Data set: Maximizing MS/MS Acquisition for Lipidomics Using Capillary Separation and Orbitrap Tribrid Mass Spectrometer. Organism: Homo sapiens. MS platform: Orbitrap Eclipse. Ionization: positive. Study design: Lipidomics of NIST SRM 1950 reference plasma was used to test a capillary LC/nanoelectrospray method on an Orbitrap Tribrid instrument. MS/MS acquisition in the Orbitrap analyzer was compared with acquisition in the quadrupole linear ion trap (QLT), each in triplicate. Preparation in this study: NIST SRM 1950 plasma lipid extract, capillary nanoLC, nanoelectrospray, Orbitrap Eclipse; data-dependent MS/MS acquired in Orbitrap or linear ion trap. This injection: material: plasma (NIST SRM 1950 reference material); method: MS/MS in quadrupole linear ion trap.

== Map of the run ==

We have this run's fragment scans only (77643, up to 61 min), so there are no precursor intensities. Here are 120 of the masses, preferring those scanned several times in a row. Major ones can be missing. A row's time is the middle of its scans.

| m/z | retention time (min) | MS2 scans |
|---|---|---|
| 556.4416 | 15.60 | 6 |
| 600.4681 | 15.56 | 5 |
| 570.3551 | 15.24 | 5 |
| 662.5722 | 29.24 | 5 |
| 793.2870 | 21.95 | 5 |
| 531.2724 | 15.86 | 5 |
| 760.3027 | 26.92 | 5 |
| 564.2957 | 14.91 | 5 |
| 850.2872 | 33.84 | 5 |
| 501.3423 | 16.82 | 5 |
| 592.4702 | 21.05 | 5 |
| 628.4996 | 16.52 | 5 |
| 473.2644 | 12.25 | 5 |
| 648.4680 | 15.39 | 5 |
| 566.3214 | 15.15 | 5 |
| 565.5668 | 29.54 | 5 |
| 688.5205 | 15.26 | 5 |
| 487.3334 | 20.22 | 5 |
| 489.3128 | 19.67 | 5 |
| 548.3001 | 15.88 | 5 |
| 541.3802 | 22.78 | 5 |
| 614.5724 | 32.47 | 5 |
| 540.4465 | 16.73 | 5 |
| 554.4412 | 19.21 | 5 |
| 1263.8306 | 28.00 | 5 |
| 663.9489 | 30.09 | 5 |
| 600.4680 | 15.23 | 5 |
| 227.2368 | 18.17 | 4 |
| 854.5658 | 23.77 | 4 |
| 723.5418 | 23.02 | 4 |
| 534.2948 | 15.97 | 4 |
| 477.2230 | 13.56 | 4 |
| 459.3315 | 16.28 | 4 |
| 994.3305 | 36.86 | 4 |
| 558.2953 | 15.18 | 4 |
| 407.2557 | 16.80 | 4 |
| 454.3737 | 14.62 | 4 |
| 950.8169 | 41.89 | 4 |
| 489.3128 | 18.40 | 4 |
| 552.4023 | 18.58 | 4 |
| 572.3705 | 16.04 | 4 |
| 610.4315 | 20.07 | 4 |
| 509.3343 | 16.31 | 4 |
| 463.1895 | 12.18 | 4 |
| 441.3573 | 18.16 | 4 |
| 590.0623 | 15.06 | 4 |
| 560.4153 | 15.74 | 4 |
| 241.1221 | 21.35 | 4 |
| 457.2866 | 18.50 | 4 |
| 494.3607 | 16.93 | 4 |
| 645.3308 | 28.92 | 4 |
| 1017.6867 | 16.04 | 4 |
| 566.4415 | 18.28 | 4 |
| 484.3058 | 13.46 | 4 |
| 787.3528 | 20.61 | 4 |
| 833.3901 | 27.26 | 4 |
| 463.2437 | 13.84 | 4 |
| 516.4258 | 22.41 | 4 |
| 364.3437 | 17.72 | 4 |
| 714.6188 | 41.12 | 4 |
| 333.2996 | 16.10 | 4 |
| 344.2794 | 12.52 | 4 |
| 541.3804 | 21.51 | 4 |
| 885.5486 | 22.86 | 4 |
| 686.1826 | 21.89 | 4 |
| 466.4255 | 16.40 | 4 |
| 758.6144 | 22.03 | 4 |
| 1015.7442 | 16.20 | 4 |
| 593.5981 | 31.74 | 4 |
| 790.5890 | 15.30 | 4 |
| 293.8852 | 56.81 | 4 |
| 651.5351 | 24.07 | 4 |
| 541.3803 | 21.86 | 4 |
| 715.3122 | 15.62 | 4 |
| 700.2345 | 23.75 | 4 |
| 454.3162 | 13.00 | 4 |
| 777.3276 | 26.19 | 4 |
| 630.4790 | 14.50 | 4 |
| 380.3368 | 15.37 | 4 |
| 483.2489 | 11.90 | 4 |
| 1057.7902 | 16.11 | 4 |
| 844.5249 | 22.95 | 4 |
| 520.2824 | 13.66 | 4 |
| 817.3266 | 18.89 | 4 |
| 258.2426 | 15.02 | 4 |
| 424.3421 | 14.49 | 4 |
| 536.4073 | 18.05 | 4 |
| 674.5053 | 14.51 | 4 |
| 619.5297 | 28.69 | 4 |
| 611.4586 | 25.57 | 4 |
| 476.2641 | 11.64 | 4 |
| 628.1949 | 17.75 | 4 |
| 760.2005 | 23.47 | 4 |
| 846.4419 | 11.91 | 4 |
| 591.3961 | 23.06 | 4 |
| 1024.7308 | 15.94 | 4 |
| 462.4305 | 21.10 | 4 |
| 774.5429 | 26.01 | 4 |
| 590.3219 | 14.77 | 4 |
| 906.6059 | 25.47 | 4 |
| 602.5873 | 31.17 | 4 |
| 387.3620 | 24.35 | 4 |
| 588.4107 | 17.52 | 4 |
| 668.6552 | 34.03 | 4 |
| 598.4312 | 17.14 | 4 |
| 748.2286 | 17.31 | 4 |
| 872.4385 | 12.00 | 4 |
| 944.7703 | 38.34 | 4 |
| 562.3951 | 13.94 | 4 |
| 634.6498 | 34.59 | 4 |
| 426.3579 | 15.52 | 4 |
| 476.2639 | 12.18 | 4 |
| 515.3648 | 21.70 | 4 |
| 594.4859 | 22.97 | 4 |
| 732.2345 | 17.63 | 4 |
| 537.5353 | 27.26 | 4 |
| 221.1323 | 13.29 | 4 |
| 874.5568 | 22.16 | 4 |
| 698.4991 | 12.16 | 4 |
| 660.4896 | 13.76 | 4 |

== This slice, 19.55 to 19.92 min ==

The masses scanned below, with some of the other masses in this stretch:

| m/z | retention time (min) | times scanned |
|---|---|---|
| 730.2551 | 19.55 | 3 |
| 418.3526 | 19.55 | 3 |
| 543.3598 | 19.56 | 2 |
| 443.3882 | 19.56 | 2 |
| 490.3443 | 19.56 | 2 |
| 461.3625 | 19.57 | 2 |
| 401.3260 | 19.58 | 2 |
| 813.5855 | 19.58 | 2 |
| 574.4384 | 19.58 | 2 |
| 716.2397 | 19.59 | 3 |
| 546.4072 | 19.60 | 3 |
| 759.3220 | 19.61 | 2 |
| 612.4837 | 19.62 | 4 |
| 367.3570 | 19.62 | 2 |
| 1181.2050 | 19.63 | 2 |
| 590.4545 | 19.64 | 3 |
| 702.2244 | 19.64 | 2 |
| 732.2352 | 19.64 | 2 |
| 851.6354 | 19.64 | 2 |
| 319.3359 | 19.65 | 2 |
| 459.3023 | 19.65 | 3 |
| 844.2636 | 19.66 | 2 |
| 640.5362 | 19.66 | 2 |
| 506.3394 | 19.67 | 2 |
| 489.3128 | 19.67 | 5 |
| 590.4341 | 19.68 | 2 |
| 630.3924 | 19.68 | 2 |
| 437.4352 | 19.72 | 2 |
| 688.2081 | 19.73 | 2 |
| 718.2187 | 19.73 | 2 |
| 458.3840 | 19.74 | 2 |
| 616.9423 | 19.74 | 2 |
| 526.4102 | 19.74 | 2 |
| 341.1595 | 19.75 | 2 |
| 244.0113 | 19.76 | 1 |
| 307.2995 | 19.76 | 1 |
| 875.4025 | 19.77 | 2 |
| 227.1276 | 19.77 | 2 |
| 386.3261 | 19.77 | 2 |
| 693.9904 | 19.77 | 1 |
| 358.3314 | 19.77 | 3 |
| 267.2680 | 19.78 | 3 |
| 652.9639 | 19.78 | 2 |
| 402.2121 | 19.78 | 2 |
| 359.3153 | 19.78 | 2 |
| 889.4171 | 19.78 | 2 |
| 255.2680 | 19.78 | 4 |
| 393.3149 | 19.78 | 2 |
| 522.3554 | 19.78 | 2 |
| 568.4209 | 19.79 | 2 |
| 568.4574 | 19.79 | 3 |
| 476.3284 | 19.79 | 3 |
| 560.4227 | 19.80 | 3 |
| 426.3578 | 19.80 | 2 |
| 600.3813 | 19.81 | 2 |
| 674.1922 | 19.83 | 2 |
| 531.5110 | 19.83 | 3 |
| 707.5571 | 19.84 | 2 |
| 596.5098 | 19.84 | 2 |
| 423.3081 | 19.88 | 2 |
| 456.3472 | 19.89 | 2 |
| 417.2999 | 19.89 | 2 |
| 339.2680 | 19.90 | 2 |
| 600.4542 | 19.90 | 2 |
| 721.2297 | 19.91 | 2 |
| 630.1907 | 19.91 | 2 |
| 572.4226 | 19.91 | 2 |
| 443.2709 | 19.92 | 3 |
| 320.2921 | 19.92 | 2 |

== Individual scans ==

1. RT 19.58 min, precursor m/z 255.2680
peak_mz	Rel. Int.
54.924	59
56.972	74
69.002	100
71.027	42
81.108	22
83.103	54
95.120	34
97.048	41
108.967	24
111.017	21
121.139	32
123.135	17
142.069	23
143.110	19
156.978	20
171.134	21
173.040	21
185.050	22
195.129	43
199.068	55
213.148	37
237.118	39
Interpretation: Composition C17H35O+; not identified further. This scan alone may not settle the call. Some main peaks are unassigned, so the spectrum may be mixed.

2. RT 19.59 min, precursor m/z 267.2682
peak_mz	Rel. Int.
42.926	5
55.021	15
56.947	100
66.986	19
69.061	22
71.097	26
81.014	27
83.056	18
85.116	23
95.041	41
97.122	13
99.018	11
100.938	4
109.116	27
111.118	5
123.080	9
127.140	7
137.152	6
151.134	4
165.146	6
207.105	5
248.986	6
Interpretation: Composition C18H35O+; not identified further. This scan alone may not settle the call. Some main peaks are unassigned, so the spectrum may be mixed.

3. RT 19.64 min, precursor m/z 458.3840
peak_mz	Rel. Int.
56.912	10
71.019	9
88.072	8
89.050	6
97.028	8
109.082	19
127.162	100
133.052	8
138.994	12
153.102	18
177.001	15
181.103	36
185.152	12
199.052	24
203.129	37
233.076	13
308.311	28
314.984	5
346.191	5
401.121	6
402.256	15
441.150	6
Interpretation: Unassigned.

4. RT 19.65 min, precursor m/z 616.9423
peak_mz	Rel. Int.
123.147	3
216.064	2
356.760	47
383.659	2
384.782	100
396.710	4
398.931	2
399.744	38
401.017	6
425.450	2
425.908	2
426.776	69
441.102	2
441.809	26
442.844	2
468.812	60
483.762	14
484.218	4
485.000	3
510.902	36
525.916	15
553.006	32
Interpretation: Reads as inorganic or metal-containing ion. (p = 0.65)

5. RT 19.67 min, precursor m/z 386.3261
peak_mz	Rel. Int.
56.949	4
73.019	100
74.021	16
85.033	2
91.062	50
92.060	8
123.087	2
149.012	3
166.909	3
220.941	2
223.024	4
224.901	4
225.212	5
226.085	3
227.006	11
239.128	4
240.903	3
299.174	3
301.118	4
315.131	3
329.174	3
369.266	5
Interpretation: Tentative composition C22H44NO4+. This scan alone may not settle the call. Some main peaks are unassigned, so the spectrum may be mixed.

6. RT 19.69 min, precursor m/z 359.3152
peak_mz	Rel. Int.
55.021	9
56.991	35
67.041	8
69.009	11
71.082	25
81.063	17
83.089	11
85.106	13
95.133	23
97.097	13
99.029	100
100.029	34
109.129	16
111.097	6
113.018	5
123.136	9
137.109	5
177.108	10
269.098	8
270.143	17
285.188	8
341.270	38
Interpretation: Composition C21H43O4+; not identified further. This scan alone may not settle the call. Some main peaks are unassigned, so the spectrum may be mixed.

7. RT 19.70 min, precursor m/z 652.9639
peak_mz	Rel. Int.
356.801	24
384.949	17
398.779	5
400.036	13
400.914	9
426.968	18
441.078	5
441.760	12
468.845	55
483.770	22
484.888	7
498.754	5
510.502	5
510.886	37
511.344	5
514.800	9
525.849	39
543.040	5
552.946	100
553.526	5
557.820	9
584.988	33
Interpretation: Reads as inorganic or metal-containing ion. (p = 0.65)

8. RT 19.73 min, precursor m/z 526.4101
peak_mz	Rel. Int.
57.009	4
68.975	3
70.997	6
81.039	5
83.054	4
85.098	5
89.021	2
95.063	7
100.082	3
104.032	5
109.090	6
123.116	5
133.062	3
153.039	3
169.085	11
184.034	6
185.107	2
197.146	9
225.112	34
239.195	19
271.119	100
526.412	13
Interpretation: Composition C30H56NO6+; not identified further. This scan alone may not settle the call.

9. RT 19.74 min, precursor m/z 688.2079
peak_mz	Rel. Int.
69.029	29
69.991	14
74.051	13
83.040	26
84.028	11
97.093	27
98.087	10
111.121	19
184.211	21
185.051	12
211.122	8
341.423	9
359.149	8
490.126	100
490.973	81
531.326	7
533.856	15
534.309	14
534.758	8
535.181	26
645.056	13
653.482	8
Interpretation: Tentative composition C29H38NO18+. Some main peaks are unassigned, so the spectrum may be mixed.

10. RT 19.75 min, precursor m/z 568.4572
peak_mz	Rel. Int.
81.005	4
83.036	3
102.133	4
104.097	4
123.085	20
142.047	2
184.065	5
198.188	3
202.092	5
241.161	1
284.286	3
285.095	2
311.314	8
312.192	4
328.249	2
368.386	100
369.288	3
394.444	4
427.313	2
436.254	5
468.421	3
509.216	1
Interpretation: Tentative composition C33H62NO6+.

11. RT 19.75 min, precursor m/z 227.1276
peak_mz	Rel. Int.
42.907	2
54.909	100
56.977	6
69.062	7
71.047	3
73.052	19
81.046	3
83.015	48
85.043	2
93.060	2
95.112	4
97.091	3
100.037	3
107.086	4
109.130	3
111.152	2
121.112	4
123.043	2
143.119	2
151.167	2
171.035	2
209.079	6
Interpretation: Composition C12H19O4+; not identified further. This scan alone may not settle the call. Some main peaks are unassigned, so the spectrum may be mixed.

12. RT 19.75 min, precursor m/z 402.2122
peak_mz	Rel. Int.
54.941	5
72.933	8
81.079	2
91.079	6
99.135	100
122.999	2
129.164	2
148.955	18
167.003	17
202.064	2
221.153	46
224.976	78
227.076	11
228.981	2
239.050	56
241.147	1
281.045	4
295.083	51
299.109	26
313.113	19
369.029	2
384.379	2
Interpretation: Reads as siloxane background ion. This scan alone may not settle the call. (p = 0.93)

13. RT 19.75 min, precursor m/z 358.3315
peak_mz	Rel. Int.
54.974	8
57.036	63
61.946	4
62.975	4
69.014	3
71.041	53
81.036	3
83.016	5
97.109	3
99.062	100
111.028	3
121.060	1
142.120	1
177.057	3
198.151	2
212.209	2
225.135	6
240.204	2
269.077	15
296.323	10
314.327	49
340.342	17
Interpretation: Tentative composition C21H44NO3+. This scan alone may not settle the call. Some main peaks are unassigned, so the spectrum may be mixed.

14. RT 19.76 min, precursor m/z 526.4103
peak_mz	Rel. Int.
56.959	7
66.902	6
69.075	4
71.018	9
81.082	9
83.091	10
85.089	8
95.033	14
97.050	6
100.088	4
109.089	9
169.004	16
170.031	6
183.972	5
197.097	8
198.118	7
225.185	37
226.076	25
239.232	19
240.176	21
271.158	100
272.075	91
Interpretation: Composition C30H56NO6+; not identified further. This scan alone may not settle the call.

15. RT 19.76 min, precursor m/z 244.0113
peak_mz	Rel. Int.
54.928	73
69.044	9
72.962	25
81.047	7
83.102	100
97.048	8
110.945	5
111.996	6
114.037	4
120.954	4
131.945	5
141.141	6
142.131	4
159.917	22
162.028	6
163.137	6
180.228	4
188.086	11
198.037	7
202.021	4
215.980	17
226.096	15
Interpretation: Mass differences fit C2H4 to 215.980.

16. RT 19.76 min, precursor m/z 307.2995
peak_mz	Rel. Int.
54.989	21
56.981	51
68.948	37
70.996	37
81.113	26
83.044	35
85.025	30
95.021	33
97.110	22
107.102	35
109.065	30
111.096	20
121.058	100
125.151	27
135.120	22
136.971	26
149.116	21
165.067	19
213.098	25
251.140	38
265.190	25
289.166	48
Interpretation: Composition C21H39O+; not identified further. This scan alone may not settle the call. Some main peaks are unassigned, so the spectrum may be mixed.

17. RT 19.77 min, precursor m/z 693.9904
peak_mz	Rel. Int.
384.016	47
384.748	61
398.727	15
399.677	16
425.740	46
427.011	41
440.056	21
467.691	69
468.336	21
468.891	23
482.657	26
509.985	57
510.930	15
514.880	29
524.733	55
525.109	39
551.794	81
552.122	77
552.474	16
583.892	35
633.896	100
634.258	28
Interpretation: Reads as inorganic or metal-containing ion. (p = 0.65)

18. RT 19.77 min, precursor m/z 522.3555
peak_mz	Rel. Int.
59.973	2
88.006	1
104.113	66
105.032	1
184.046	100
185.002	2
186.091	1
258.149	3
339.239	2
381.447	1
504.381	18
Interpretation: Tentative composition C26H53NO7P+. This scan alone may not settle the call.

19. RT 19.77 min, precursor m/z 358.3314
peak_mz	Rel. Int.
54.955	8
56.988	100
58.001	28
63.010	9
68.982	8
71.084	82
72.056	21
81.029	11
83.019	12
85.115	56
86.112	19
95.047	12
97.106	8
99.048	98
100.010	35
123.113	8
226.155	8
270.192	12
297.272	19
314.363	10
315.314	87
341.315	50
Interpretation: Tentative composition C21H44NO3+. Some main peaks are unassigned, so the spectrum may be mixed.

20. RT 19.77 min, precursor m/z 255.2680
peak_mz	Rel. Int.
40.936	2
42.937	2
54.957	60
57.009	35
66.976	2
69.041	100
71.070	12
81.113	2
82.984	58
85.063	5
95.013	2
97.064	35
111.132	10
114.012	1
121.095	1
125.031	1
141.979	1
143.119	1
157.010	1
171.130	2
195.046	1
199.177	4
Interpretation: Composition C17H35O+; not identified further. This scan alone may not settle the call. Some main peaks are unassigned, so the spectrum may be mixed.

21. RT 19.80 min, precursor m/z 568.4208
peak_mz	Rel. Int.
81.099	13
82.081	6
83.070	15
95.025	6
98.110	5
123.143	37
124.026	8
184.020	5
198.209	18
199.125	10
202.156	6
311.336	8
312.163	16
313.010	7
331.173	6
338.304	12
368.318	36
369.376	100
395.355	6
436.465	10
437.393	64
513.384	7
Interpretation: Tentative composition C32H58NO7+. This scan alone may not settle the call.

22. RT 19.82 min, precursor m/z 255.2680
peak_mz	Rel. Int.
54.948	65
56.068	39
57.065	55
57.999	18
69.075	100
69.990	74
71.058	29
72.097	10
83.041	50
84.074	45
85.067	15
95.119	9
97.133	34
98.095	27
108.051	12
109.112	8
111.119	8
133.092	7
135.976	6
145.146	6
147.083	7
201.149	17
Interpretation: Tentative composition C17H35O+. This scan alone may not settle the call. Some main peaks are unassigned, so the spectrum may be mixed.

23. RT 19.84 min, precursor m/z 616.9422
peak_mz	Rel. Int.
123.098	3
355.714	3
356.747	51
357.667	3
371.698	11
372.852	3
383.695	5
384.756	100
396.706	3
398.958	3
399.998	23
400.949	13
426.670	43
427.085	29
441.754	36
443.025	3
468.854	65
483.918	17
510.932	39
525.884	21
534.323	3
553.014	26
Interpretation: Reads as inorganic or metal-containing ion. (p = 0.65)

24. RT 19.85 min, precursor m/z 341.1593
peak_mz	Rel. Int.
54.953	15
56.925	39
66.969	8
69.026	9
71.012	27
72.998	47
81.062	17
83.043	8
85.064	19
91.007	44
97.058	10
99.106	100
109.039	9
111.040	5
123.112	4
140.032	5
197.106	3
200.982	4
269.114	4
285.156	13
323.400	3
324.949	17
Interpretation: Unassigned.

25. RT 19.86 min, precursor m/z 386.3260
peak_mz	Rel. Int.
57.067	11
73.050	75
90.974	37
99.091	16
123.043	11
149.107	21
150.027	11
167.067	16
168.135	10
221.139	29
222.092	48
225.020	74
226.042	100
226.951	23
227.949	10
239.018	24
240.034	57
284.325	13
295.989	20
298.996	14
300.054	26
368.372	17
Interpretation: Tentative composition C22H44NO4+. This scan alone may not settle the call. Some main peaks are unassigned, so the spectrum may be mixed.

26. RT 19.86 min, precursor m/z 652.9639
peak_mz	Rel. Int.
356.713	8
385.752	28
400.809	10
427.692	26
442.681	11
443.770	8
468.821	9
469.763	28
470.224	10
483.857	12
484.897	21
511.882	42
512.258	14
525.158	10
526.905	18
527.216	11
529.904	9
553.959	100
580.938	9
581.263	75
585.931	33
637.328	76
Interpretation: Reads as inorganic or metal-containing ion. (p = 0.65)

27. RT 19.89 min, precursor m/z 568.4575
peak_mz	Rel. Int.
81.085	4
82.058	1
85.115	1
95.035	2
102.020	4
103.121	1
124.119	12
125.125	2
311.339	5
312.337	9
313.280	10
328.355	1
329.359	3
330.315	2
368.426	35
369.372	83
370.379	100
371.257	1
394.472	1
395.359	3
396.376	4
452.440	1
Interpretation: Tentative composition C33H62NO6+. This scan alone may not settle the call. (p = 0.83).
Peak formulas, by exact mass: m/z 369.372 C24H49O2+ (loss of C9H13NO4)

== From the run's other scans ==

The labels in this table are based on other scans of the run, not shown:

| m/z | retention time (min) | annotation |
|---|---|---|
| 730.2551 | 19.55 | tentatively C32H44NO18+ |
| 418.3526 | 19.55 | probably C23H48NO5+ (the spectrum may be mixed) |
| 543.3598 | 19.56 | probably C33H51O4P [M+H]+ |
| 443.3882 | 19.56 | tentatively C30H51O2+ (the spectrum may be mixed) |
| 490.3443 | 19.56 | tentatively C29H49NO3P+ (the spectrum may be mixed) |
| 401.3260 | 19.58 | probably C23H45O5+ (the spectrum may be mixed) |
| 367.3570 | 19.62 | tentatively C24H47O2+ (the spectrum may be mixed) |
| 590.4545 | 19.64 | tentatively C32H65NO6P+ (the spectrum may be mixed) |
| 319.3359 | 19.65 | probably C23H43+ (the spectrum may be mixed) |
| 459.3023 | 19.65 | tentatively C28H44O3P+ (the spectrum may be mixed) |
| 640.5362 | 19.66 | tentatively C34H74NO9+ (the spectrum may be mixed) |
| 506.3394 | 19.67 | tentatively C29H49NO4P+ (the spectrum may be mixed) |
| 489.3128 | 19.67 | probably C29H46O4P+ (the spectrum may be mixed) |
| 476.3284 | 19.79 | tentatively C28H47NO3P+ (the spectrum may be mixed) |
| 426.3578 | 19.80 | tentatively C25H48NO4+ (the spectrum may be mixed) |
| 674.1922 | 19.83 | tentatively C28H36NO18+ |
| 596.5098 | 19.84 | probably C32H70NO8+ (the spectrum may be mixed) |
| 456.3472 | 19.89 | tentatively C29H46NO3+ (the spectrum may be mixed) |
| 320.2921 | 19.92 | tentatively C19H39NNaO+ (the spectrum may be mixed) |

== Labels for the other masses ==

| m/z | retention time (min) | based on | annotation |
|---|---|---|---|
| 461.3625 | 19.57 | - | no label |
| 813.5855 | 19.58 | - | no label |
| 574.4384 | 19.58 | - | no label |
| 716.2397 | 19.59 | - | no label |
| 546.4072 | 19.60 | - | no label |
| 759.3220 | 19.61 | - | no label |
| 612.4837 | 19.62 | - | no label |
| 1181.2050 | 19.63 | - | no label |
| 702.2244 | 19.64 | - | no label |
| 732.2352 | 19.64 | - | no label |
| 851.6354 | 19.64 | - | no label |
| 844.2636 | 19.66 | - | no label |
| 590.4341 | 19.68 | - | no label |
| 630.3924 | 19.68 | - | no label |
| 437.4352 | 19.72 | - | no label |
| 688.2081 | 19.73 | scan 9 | tentatively C29H38NO18+ (the spectrum may be mixed) |
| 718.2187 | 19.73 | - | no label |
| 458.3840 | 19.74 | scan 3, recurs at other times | no label (perhaps background, or a peak's tail) |
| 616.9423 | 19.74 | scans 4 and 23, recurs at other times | probably an inorganic or metal-containing ion (perhaps background, or a peak's tail) |
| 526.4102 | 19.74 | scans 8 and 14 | probably C30H56NO6+ |
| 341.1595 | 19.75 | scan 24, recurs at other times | no label (perhaps background, or a peak's tail) |
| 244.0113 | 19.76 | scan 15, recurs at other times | no label (perhaps background, or a peak's tail) |
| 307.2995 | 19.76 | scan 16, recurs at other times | probably C21H39O+ (the spectrum may be mixed) (perhaps background, or a peak's tail) |
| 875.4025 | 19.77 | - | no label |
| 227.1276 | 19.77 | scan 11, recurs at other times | probably C12H19O4+ (the spectrum may be mixed) (perhaps background, or a peak's tail) |
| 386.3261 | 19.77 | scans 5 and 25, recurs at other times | tentatively C22H44NO4+ (the spectrum may be mixed) (perhaps background, or a peak's tail) |
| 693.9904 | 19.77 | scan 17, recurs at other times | probably an inorganic or metal-containing ion (perhaps background, or a peak's tail) |
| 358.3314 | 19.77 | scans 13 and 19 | tentatively C21H44NO3+ (the spectrum may be mixed) |
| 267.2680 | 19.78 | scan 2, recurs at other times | probably C18H35O+ (the spectrum may be mixed) (perhaps background, or a peak's tail) |
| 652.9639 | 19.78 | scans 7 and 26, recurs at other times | probably an inorganic or metal-containing ion (perhaps background, or a peak's tail) |
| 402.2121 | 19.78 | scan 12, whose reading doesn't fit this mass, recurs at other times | no label (perhaps background, or a peak's tail) |
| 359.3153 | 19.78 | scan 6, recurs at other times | probably C21H43O4+ (the spectrum may be mixed) (perhaps background, or a peak's tail) |
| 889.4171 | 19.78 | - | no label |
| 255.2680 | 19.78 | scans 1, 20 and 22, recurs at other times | probably C17H35O+ (the spectrum may be mixed) (perhaps background, or a peak's tail) |
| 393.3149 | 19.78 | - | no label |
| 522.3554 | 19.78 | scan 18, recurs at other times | tentatively C26H53NO7P+ (perhaps background, or a peak's tail) |
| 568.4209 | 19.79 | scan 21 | tentatively C32H58NO7+ |
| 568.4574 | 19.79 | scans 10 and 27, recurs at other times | tentatively C33H62NO6+ (perhaps background, or a peak's tail) |
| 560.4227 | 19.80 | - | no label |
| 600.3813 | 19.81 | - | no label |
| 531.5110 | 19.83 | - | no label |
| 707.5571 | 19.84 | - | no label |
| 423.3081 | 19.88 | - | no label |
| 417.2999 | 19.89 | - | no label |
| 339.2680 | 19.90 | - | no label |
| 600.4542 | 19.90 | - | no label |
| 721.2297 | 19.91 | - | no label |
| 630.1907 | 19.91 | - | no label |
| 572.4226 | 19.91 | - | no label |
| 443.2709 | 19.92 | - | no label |